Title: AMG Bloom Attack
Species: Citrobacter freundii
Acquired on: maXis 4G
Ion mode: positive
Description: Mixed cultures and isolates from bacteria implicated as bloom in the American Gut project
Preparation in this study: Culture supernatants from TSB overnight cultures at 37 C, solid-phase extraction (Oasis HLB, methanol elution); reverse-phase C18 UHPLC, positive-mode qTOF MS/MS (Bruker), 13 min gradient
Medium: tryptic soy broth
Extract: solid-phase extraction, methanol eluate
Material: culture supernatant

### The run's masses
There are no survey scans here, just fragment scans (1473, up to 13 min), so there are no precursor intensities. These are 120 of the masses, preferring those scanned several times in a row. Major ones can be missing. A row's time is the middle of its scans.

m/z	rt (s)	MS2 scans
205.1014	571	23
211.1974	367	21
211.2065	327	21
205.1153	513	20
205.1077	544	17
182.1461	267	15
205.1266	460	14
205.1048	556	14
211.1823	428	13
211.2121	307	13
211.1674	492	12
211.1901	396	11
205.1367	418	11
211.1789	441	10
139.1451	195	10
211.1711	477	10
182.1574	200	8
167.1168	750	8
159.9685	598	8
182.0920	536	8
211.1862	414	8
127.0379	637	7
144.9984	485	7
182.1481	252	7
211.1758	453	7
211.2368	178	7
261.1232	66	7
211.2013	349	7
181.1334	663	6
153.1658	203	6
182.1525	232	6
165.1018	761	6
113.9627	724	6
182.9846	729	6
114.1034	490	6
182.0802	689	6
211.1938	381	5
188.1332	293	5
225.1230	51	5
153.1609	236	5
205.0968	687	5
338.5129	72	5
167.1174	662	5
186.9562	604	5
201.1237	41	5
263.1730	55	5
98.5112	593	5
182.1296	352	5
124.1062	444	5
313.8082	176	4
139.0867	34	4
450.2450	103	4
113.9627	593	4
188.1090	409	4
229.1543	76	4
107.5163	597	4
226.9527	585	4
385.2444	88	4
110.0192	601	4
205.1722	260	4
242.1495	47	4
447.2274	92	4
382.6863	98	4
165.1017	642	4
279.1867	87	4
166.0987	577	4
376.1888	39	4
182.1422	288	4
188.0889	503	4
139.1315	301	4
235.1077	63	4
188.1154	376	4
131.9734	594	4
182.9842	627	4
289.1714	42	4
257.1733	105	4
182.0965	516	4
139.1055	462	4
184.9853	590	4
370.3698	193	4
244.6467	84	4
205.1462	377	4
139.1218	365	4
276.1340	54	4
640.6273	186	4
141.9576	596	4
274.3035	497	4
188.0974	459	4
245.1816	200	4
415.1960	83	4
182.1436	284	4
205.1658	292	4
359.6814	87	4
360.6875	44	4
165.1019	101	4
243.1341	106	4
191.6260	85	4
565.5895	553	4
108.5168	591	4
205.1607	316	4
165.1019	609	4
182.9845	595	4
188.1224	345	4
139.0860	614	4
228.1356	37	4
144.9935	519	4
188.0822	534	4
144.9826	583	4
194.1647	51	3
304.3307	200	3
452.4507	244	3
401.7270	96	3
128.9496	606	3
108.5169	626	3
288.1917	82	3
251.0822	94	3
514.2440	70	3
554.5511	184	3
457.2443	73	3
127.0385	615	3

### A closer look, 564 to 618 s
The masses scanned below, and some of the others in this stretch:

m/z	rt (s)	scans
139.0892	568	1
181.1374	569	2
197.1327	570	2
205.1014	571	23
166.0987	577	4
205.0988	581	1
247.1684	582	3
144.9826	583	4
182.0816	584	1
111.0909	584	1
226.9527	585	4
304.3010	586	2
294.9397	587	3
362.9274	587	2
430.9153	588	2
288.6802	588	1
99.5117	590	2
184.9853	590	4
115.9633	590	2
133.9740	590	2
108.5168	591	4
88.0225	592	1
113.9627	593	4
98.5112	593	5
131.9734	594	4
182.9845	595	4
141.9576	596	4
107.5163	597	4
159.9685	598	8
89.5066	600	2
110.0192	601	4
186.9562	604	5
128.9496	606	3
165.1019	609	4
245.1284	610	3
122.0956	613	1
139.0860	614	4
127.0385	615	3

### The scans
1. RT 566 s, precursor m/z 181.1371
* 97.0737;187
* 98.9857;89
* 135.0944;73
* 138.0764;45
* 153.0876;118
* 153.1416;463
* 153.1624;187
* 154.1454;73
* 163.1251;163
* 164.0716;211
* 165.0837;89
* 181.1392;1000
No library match. No formula scored well. Precursor loses H2O to 163.1251, CO to 153.1416, C2H6O to 135.0944.

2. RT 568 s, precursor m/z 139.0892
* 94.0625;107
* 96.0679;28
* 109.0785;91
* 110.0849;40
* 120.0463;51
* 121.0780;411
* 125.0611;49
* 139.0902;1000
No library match. No formula scored well. Precursor loses H2O to 121.0780, CH2O to 109.0785.

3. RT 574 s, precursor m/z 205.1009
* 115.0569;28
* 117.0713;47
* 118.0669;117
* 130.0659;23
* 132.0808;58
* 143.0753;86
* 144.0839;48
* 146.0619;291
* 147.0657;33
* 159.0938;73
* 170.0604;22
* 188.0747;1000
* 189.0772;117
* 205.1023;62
Ion C8H17N2O2S+; neutral C8H16N2O2S, RDBE 2; structure open.
Fragment ions: m/z 117.0713 C6H13S+ loss of C2H4N2O2 | m/z 118.0669 C5H12NS+ loss of C3H5NO2 | m/z 144.0839 C7H14NS+ loss of CH3NO2 | m/z 146.0619 C6H12NOS+ loss of C2H5NO | m/z 159.0938 C7H15N2S+ loss of CH2O2 | m/z 188.0747 C8H14NO2S+ loss of NH3 | m/z 205.1023 C8H17N2O2S+ precursor

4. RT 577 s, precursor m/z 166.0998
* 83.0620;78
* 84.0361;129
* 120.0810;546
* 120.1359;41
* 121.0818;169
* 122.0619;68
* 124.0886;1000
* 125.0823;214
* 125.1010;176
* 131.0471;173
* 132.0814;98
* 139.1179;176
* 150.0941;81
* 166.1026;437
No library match. No formula scored well. Precursor loses C2H2O to 124.0886.

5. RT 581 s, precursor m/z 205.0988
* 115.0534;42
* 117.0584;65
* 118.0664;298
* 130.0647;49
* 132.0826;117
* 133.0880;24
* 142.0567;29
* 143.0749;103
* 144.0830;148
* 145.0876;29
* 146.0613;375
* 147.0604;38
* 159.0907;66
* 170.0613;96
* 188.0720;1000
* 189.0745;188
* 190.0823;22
[M+H]+ of Tryptophan (C11H12N2O2); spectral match. c1ccc2[nH]cc(CC(N)C(=O)O)c2c1 Could also be O=C(O)CNCc1c[nH]c2ccccc12. Class: Indoles and derivatives.
Fragment ions: m/z 115.0534 C9H7+ loss of C2H6N2O2 | m/z 118.0664 C8H8N+ loss of C3H5NO2 | m/z 130.0647 C9H8N+ loss of C2H5NO2 | m/z 146.0613 C9H8NO+ loss of C2H5NO | m/z 159.0907 C10H11N2+ loss of CH2O2 | m/z 170.0613 C11H8NO+ loss of H2O + NH3 | m/z 188.0720 C11H10NO2+ loss of NH3

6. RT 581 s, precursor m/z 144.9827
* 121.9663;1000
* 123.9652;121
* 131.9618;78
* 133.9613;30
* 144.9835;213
Likely inorganic or metal-containing ion. A better scan would help confirm this.

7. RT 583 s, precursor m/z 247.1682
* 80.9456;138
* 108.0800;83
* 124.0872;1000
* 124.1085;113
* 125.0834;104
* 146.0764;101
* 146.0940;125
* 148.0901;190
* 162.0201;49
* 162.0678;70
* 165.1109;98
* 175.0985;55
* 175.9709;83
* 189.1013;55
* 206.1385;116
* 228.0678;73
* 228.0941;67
The ion is C12H19N6+. A better scan would help confirm this.
Fragment ions: m/z 108.0800 C7H10N+ | m/z 124.0872 C6H10N3+ | m/z 125.0834 C5H9N4+ | m/z 175.0985 C9H11N4+ loss of C3H8N2 | m/z 206.1385 C10H16N5+ loss of C2H3N

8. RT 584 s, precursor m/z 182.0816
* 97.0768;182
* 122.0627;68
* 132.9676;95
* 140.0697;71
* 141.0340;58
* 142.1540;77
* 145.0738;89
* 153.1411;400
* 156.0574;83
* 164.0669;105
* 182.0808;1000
Tentative composition C9H12NO3+.

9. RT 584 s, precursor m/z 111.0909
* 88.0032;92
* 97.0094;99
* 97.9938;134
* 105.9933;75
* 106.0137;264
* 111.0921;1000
Tentative composition C6H11N2+.

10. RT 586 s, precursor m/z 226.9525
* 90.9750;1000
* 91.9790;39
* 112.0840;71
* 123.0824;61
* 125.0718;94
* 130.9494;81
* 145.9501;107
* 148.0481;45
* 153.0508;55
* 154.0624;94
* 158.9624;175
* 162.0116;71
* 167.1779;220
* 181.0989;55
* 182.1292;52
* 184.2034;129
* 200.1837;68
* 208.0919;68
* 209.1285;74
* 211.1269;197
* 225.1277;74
Likely salt cluster ion. A better scan would help confirm this.

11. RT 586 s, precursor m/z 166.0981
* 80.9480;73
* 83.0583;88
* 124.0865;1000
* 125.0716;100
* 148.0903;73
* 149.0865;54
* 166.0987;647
C8H12N3O+; most likely C8H11N3O as [M+H]+. No structure assigned.
Chance of each structure for C8H11N3O [M+H]+: N-(4,6-dimethylpyrimidin-2-yl)acetamide, CC(=O)Nc1nc(C)cc(C)n1, p=0.05 | N-(2,5-dimethylpyrimidin-4-yl)acetamide, CC(=O)Nc1nc(C)ncc1C (in silico), p=0.05 | other, p=0.90
Fragment ions: m/z 124.0865 C6H10N3+ loss of C2H2O | m/z 125.0716 C6H9N2O+ loss of C2H3N | m/z 166.0987 C8H12N3O+ precursor

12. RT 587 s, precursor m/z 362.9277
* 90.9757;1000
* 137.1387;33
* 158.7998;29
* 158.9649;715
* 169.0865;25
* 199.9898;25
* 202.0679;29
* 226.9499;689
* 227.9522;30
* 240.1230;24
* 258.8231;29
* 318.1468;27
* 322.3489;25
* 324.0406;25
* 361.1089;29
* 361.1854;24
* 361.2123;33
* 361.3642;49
Likely salt cluster ion.

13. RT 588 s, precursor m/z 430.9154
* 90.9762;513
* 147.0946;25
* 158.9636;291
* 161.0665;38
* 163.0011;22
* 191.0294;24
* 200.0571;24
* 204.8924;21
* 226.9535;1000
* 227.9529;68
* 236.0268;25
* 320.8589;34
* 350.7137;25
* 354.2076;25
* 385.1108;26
Likely salt cluster ion.

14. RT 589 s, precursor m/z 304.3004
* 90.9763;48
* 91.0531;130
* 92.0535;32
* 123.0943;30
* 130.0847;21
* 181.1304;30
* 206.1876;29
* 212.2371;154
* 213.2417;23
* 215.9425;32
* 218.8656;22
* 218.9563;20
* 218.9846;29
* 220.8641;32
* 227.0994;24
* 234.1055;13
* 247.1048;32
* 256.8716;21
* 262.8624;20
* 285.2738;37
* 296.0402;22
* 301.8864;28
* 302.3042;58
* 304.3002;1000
The ion is C21H38N+.

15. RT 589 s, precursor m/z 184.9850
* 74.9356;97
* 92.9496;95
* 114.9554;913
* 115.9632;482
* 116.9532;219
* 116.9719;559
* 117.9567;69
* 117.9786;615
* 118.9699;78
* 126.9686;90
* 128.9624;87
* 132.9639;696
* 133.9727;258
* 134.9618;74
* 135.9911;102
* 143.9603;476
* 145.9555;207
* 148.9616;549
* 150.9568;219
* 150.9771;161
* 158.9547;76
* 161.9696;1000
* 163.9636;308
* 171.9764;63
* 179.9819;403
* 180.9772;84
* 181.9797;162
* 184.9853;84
Likely inorganic or metal-containing ion.

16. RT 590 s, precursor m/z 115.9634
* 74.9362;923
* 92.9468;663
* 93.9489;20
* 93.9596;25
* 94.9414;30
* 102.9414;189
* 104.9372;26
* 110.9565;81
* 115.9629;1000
Likely inorganic or metal-containing ion.

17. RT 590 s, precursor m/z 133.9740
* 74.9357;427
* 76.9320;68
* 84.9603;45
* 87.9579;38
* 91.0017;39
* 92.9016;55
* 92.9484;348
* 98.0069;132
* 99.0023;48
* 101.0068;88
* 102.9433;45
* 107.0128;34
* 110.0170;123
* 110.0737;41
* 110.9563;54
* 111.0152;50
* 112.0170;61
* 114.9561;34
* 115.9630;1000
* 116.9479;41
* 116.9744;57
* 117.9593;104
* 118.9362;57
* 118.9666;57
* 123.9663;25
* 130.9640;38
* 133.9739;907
Likely inorganic or metal-containing ion.

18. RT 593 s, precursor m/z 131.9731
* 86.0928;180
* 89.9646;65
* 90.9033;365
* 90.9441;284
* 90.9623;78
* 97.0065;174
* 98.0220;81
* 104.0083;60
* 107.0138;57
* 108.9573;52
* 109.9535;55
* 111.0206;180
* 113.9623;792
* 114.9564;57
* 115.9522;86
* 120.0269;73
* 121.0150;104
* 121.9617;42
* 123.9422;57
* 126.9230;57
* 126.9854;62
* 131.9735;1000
Likely inorganic or metal-containing ion.

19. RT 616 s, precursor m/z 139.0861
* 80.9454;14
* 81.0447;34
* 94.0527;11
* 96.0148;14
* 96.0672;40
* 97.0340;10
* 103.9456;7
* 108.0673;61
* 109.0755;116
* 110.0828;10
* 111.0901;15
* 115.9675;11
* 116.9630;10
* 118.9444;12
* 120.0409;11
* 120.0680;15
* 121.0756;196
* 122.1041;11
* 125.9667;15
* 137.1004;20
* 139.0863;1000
C7H11N2O+; most likely C7H10N2O as [M+H]+. No structure assigned.
Chance of each structure for C7H10N2O [M+H]+: 2-(3-methylpyrazin-2-yl)ethanol, Cc1nccnc1CCO, p=0.15 | 2-(6-methylpyrazin-2-yl)ethanol, Cc1cncc(CCO)n1, p=0.15 | 2-(5-methylpyrazin-2-yl)ethanol, Cc1cnc(CCO)cn1, p=0.05 | 3-(2-methyl-1H-imidazol-5-yl)prop-2-en-1-ol, Cc1ncc(C=CCO)[nH]1, p=0.03 | other, p=0.62
Fragment ions: m/z 81.0447 C4H5N2+ loss of C3H6O | m/z 109.0755 C6H9N2+ loss of CH2O | m/z 111.0901 C6H11N2+ loss of CO | m/z 121.0756 C7H9N2+ loss of H2O | m/z 139.0863 C7H11N2O+ precursor

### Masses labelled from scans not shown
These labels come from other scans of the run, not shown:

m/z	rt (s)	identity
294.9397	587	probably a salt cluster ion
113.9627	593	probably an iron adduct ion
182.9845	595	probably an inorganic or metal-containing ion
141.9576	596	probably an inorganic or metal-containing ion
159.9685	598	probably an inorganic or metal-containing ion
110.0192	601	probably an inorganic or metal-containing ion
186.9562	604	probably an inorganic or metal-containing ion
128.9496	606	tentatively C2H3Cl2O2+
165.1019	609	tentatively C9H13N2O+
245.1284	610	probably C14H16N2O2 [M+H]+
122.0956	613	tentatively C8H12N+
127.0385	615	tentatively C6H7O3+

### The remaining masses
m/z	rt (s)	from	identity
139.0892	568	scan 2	not assigned
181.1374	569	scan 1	not assigned
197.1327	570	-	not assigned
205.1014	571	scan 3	C8H17N2O2S+
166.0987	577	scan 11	probably C8H11N3O [M+H]+
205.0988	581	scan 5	putatively Tryptophan or an isomer, C11H12N2O2 [M+H]+
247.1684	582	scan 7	probably C12H19N6+
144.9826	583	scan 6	probably an inorganic or metal-containing ion
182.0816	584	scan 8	tentatively C9H12NO3+
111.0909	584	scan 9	tentatively C6H11N2+
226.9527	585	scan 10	probably a salt cluster ion
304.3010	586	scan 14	probably C21H38N+
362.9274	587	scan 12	probably a salt cluster ion
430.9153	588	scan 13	probably a salt cluster ion
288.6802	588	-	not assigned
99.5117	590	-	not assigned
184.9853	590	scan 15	probably an inorganic or metal-containing ion
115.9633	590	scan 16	probably an inorganic or metal-containing ion
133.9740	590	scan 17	probably an inorganic or metal-containing ion
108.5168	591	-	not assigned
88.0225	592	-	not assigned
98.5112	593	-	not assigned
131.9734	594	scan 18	probably an inorganic or metal-containing ion
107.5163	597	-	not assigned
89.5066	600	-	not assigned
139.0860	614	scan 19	probably C7H10N2O [M+H]+